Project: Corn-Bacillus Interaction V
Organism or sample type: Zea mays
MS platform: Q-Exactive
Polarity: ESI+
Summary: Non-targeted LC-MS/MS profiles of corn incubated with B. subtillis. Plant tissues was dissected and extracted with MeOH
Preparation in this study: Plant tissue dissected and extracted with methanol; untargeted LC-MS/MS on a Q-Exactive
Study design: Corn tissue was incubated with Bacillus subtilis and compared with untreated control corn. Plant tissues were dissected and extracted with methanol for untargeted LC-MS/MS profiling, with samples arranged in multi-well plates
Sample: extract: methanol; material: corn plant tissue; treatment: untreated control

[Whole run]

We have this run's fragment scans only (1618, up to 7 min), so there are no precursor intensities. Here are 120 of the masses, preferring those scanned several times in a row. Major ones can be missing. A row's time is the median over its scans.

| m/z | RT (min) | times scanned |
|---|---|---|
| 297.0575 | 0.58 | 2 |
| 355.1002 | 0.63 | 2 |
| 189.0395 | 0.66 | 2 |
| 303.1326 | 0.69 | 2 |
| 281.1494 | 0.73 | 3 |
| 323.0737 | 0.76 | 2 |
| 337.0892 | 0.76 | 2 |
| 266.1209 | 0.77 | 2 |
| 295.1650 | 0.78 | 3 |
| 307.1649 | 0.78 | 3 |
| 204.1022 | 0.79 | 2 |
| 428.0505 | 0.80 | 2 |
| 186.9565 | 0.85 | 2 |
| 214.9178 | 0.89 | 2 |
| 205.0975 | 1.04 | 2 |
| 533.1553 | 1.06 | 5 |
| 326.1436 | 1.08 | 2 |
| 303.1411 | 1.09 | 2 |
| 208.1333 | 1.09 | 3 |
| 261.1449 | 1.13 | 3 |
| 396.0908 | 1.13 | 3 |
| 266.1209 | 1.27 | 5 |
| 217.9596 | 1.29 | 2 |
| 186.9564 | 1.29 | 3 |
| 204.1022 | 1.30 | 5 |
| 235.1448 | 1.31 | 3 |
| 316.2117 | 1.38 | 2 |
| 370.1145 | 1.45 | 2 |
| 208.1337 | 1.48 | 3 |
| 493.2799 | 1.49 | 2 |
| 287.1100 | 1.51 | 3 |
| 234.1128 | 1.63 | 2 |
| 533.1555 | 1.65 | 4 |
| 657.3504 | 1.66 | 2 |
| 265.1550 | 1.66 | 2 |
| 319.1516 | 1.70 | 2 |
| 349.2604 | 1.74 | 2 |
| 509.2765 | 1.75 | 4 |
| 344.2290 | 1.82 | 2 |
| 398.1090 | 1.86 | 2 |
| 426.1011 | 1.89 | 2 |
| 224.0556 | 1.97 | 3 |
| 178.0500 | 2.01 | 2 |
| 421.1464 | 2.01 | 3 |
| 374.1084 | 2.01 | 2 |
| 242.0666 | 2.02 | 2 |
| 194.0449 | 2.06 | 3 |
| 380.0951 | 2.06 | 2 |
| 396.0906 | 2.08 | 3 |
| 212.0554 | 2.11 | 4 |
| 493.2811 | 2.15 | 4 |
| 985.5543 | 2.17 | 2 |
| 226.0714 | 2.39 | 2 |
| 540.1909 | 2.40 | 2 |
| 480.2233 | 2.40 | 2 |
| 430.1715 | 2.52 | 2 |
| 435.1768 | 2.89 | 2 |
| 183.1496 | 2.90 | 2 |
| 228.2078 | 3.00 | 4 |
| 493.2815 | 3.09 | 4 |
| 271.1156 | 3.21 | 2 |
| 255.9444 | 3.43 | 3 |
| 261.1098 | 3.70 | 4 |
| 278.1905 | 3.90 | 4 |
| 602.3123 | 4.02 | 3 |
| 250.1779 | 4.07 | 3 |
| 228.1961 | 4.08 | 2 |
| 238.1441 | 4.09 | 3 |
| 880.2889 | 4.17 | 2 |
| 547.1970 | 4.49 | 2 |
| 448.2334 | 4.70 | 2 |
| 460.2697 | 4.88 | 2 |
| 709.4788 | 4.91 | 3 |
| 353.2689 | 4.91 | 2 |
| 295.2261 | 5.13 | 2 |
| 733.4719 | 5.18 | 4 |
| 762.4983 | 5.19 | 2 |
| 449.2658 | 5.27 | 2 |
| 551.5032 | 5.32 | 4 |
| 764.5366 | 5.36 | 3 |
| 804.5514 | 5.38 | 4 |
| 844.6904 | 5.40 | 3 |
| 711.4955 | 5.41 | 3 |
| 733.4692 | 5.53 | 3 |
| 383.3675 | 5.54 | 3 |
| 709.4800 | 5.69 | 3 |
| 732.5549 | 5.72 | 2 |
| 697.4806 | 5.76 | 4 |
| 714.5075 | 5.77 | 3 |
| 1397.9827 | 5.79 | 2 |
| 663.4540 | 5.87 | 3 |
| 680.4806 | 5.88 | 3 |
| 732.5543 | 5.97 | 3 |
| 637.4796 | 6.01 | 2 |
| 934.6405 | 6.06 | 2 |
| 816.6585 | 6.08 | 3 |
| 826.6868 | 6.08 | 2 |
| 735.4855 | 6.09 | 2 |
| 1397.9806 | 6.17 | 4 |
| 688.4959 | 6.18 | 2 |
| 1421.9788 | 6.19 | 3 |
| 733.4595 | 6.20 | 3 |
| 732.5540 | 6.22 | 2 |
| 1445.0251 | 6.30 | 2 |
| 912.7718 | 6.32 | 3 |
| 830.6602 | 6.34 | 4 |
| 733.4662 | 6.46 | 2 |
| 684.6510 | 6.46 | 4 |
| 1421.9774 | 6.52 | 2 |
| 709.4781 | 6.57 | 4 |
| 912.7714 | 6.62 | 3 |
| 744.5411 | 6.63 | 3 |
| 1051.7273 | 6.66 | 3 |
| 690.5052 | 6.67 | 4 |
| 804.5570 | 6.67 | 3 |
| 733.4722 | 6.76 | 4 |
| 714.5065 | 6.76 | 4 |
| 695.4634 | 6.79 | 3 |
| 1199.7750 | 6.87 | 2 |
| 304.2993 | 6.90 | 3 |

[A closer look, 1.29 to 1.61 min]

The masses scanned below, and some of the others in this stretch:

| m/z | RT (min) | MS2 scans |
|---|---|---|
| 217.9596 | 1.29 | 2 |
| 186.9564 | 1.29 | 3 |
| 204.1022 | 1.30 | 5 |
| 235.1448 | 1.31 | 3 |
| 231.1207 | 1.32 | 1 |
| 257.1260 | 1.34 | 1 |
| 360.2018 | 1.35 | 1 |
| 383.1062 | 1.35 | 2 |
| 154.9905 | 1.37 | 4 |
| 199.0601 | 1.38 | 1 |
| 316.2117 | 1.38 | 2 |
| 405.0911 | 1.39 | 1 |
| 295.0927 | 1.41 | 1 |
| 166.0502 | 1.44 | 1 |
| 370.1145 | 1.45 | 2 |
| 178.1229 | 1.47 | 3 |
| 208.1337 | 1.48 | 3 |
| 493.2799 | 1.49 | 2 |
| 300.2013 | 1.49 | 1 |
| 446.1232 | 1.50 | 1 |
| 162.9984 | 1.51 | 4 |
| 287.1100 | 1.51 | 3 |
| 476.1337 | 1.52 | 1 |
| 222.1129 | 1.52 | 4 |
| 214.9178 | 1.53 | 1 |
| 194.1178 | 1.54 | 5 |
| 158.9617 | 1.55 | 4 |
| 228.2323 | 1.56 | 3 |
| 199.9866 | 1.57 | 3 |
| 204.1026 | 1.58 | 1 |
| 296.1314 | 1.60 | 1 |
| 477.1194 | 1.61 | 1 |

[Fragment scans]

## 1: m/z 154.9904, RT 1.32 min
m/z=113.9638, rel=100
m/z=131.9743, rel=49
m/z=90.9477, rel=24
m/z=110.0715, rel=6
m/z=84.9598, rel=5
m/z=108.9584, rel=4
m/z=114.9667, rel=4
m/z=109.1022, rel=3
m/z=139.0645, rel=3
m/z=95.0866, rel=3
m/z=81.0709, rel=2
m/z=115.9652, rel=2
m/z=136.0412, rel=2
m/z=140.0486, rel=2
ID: Reads as inorganic or metal-containing ion. (p = 0.80)

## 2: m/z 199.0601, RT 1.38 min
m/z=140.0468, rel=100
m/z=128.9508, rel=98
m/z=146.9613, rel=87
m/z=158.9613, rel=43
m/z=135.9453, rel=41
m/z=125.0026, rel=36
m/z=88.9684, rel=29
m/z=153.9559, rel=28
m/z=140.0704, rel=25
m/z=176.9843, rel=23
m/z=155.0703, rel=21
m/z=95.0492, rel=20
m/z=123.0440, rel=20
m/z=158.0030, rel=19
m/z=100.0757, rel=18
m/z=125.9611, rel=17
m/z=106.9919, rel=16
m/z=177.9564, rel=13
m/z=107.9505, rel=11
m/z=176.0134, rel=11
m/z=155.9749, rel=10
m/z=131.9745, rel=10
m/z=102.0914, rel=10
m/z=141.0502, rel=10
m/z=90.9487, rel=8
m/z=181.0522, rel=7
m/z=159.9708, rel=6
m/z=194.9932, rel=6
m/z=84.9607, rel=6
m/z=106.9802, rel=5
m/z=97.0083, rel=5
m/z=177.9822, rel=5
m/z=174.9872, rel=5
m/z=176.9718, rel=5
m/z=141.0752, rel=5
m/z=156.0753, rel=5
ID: C9H11O5+; most likely C9H10O5 as [M+H]+. No structure assigned. Some main peaks are unassigned, so the spectrum may be mixed.

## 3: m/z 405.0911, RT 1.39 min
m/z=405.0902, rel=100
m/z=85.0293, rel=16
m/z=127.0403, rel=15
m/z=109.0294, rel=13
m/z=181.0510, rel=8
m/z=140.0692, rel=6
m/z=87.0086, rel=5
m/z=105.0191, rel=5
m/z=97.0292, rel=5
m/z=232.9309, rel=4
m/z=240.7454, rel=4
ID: Fragments with one fitting formula: 105.0191 C3H5O4+, 97.0292 C5H5O2+, 85.0293 C4H5O2+.

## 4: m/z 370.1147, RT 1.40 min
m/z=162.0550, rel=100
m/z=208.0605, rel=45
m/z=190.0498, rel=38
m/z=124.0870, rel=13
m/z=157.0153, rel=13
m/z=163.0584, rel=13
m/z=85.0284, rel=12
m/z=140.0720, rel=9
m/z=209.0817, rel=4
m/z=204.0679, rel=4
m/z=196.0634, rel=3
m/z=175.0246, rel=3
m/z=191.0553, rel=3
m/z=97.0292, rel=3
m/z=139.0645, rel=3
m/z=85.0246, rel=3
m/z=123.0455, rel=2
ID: C16H20NO9+; most likely C16H19NO9 as [M+H]+. No structure assigned. (p = 0.96).
Annotated peaks:
- 85.0284 C4H5O2+
- 162.0550 C9H8NO2+
- 190.0498 C10H8NO3+ (C6H12O6 lost)
- 208.0605 C10H10NO4+ (C6H10O5 lost)
- 209.0817 C11H13O4+ (C5H7NO5 lost)
Chance of each structure for C16H19NO9 [M+H]+:
- 7-hydroxy-2-oxindole-3-acetic acid beta-glucoside, O=C(O)CC1C(=O)Nc2c(OC3OC(CO)C(O)C(O)C3O)cccc21: 0.14
- none of these: 0.86

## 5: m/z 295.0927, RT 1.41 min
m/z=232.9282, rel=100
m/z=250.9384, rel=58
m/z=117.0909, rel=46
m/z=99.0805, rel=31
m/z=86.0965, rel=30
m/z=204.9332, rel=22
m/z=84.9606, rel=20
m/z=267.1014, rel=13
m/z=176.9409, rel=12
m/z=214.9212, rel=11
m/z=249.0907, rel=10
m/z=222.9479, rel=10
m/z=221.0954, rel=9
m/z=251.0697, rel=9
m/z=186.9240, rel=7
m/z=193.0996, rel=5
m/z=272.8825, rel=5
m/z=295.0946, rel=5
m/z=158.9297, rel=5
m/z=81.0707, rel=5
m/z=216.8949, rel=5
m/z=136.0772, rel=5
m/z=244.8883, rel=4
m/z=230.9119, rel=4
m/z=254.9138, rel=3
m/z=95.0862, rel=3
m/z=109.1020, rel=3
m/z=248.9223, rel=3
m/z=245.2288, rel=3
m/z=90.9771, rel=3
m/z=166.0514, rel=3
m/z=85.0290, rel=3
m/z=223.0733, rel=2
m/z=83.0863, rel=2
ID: Tentative composition C13H15N2O6+. This scan alone may not settle the call. Some main peaks are unassigned, so the spectrum may be mixed.

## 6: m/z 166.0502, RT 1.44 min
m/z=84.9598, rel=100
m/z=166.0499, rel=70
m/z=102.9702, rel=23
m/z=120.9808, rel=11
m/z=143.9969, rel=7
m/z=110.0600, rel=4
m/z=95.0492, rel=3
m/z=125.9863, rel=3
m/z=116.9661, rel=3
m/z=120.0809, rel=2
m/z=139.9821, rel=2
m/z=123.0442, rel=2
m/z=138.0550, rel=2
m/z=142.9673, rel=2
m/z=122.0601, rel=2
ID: Likely calcium adduct ion: CaC2H12N3O3+. (p = 0.59)

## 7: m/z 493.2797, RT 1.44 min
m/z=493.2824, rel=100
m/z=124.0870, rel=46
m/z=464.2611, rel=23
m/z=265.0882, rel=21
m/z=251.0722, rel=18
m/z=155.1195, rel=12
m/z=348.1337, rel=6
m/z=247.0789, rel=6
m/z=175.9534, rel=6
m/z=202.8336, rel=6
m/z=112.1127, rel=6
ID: [M+H]+ of C28H36N4O4; a weak lead is O=C1C2c3cc(ccc3OC2c2ccc(O)cc2)C2CC(O)=NCCCN1CCCCNCCCN2 or something close to it. This scan alone may not settle the call. (p = 0.51).
Annotated peaks:
- 112.1127 C7H14N+
- 124.0870 C6H10N3+
- 265.0882 C20H11N+•
- 348.1337 C20H18N3O3+ (C8H19NO lost)
- 493.2824 C28H37N4O4+ (precursor)
Chance of each structure for C28H36N4O4 [M+H]+:
- O=C1C2c3cc(ccc3OC2c2ccc(O)cc2)C2CC(O)=NCCCN1CCCCNCCCN2: 0.34
- O=C1CC2NCCCNCCCCN(CCCN1)C(=O)C1c3c(cccc32)OC1c1ccc(O)cc1: 0.10
- O=C1CC2NCCCNCCCCN(CCCN1)C(=O)C=Cc1ccc(O)c(c1)Oc1ccc2cc1: 0.05
- none of these: 0.51

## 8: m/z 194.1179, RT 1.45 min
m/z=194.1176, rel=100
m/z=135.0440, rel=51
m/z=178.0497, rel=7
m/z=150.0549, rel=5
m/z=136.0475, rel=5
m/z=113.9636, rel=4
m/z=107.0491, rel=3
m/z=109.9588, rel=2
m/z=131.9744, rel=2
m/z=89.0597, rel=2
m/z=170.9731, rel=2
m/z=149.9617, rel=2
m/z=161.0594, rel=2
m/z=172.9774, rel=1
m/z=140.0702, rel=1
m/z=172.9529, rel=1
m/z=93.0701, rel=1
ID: Tentative composition C11H16NO2+. (p = 0.79).
Annotated peaks:
- 107.0491 C7H7O+ (C4H9NO lost)
- 135.0440 C8H7O2+ (C3H9N lost)
- 150.0549 C8H8NO2+ (C3H8 lost)
- 194.1176 C11H16NO2+ (precursor)

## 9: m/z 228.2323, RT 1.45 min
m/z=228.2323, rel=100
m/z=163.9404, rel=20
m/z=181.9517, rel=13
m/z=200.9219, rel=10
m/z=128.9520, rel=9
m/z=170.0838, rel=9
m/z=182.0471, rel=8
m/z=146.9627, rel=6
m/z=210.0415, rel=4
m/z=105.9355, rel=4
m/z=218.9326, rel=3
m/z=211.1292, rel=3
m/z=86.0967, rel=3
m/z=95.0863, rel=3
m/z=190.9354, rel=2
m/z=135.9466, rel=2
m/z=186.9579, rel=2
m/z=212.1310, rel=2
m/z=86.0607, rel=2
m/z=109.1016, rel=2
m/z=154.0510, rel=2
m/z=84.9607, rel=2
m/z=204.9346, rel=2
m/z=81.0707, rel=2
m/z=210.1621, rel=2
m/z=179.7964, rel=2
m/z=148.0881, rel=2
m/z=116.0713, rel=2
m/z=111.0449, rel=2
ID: Reads as inorganic or metal-containing ion. (p = 0.80)

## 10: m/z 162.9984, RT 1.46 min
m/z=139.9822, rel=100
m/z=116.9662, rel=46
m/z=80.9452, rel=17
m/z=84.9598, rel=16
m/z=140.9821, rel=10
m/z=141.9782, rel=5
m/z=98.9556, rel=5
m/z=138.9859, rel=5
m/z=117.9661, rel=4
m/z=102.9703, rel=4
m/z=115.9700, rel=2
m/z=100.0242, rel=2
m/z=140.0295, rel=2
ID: Reads as inorganic or metal-containing ion. (p = 0.80)

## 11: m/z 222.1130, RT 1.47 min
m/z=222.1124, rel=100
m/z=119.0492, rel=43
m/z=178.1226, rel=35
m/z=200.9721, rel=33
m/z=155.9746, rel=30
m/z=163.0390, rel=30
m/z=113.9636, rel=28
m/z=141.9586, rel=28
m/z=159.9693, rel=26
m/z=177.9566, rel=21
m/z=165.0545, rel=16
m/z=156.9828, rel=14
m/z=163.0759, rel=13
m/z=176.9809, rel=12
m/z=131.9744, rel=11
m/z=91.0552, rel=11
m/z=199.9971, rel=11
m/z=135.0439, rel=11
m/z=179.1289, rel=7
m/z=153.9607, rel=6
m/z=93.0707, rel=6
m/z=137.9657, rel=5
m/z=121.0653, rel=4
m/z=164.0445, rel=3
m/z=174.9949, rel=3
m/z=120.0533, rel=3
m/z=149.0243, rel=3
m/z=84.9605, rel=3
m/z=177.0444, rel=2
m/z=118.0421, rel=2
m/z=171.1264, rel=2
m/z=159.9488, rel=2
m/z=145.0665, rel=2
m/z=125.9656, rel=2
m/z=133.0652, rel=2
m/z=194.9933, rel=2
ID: The ion is C12H16NO3+.

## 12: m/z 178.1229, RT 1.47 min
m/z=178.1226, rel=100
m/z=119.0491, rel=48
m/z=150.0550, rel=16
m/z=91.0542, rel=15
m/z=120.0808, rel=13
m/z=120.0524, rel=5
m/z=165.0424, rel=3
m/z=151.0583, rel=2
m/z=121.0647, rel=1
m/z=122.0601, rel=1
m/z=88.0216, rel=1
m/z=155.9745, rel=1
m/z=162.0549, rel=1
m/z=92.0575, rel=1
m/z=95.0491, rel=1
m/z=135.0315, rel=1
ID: The ion is C11H16NO+. (p = 0.96).
Annotated peaks:
- 91.0542 C7H7+ (C4H9NO lost)
- 119.0491 C8H7O+ (C3H9N lost)
- 120.0808 C8H10N+ (C3H6O lost)
- 178.1226 C11H16NO+ (precursor)

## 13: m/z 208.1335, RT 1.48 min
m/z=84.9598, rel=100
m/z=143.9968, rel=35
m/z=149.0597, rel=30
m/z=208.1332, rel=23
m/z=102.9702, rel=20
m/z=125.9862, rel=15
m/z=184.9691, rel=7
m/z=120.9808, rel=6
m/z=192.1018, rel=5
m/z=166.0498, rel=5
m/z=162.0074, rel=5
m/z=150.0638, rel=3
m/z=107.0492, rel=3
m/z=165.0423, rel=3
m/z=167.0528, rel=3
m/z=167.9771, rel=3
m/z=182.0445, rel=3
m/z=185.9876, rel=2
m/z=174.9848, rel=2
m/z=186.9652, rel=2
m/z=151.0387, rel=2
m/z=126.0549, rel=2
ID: Tentative composition C12H18NO2+. Some main peaks are unassigned, so the spectrum may be mixed.

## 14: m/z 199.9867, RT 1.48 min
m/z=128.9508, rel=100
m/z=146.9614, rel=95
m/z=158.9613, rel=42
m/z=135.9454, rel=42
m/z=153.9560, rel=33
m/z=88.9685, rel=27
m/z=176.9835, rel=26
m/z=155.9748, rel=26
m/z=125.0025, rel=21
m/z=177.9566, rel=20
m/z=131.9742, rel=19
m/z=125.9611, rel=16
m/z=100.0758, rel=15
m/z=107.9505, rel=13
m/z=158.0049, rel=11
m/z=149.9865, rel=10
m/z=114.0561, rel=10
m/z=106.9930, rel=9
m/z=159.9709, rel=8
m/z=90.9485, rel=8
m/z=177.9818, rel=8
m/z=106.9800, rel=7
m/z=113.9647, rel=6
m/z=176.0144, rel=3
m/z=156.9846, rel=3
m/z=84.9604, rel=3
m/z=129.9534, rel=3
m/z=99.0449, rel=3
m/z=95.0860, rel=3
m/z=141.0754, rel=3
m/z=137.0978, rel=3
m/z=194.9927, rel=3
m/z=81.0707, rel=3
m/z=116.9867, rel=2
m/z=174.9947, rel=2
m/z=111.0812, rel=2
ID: Reads as inorganic or metal-containing ion. (p = 0.80)

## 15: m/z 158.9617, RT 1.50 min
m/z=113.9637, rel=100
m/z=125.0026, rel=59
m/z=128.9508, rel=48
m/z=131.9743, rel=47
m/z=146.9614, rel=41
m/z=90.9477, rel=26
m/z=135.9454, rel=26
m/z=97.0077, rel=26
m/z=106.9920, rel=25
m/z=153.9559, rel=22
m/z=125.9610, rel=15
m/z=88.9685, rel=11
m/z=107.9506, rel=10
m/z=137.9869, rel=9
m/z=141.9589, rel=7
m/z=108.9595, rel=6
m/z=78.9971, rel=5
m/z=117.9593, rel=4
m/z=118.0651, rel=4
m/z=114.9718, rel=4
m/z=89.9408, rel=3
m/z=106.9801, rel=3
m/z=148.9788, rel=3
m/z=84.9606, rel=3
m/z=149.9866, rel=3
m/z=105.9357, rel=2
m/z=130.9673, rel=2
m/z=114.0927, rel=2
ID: Reads as salt cluster ion. (p = 0.80)

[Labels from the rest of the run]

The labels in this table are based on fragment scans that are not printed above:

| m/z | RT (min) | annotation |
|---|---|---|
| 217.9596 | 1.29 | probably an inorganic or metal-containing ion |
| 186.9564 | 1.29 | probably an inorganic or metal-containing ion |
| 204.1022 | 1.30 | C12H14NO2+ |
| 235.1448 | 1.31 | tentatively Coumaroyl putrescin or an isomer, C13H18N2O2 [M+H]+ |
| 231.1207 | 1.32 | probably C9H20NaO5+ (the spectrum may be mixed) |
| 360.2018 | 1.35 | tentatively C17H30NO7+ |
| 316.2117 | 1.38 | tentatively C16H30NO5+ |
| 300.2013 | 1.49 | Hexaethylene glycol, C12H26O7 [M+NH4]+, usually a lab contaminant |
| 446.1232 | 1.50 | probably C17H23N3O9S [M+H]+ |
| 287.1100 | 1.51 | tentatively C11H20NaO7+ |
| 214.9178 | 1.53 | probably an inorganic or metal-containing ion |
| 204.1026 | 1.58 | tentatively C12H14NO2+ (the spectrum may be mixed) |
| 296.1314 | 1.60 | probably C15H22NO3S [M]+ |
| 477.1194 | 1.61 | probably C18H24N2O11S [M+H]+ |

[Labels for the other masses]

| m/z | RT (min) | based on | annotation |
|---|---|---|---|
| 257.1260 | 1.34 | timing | probably [M+Na]+ of the molecule that gives 235.1448 (tentatively Coumaroyl putrescin or an isomer) |
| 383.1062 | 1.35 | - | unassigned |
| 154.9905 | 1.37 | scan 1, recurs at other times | probably an inorganic or metal-containing ion (perhaps background, or a peak's tail) |
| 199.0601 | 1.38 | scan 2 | probably C9H10O5 [M+H]+ (the spectrum may be mixed) |
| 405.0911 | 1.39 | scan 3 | unassigned |
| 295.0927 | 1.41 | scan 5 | tentatively C13H15N2O6+ (the spectrum may be mixed) |
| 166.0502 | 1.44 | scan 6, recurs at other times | probably a calcium adduct ion (perhaps background, or a peak's tail) |
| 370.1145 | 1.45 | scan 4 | probably C16H19NO9 [M+H]+ |
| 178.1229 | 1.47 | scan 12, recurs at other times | C11H16NO+ (perhaps background, or a peak's tail) |
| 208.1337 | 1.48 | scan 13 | tentatively C12H18NO2+ (the spectrum may be mixed) |
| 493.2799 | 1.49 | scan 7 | tentatively O=C1C2c3cc(ccc3OC2c2ccc(O)cc2)C2CC(O)=NCCCN1CCCCNCCCN2 or an isomer, C28H36N4O4 [M+H]+ |
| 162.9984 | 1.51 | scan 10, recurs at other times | probably an inorganic or metal-containing ion (perhaps background, or a peak's tail) |
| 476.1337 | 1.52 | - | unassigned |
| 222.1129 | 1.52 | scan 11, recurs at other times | probably C12H16NO3+ (perhaps background, or a peak's tail) |
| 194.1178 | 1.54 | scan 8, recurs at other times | tentatively C11H16NO2+ (perhaps background, or a peak's tail) |
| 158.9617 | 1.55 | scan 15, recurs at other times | probably a salt cluster ion (perhaps background, or a peak's tail) |
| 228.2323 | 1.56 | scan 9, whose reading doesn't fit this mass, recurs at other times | unassigned (perhaps background, or a peak's tail) |
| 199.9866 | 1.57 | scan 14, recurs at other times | probably an inorganic or metal-containing ion (perhaps background, or a peak's tail) |

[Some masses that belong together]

- At 1.31 min, 2 masses probably come from one molecule, tentatively Coumaroyl putrescin or an isomer (C13H18N2O2): 235.1448 [M+H]+ and 257.1260 [M+Na]+.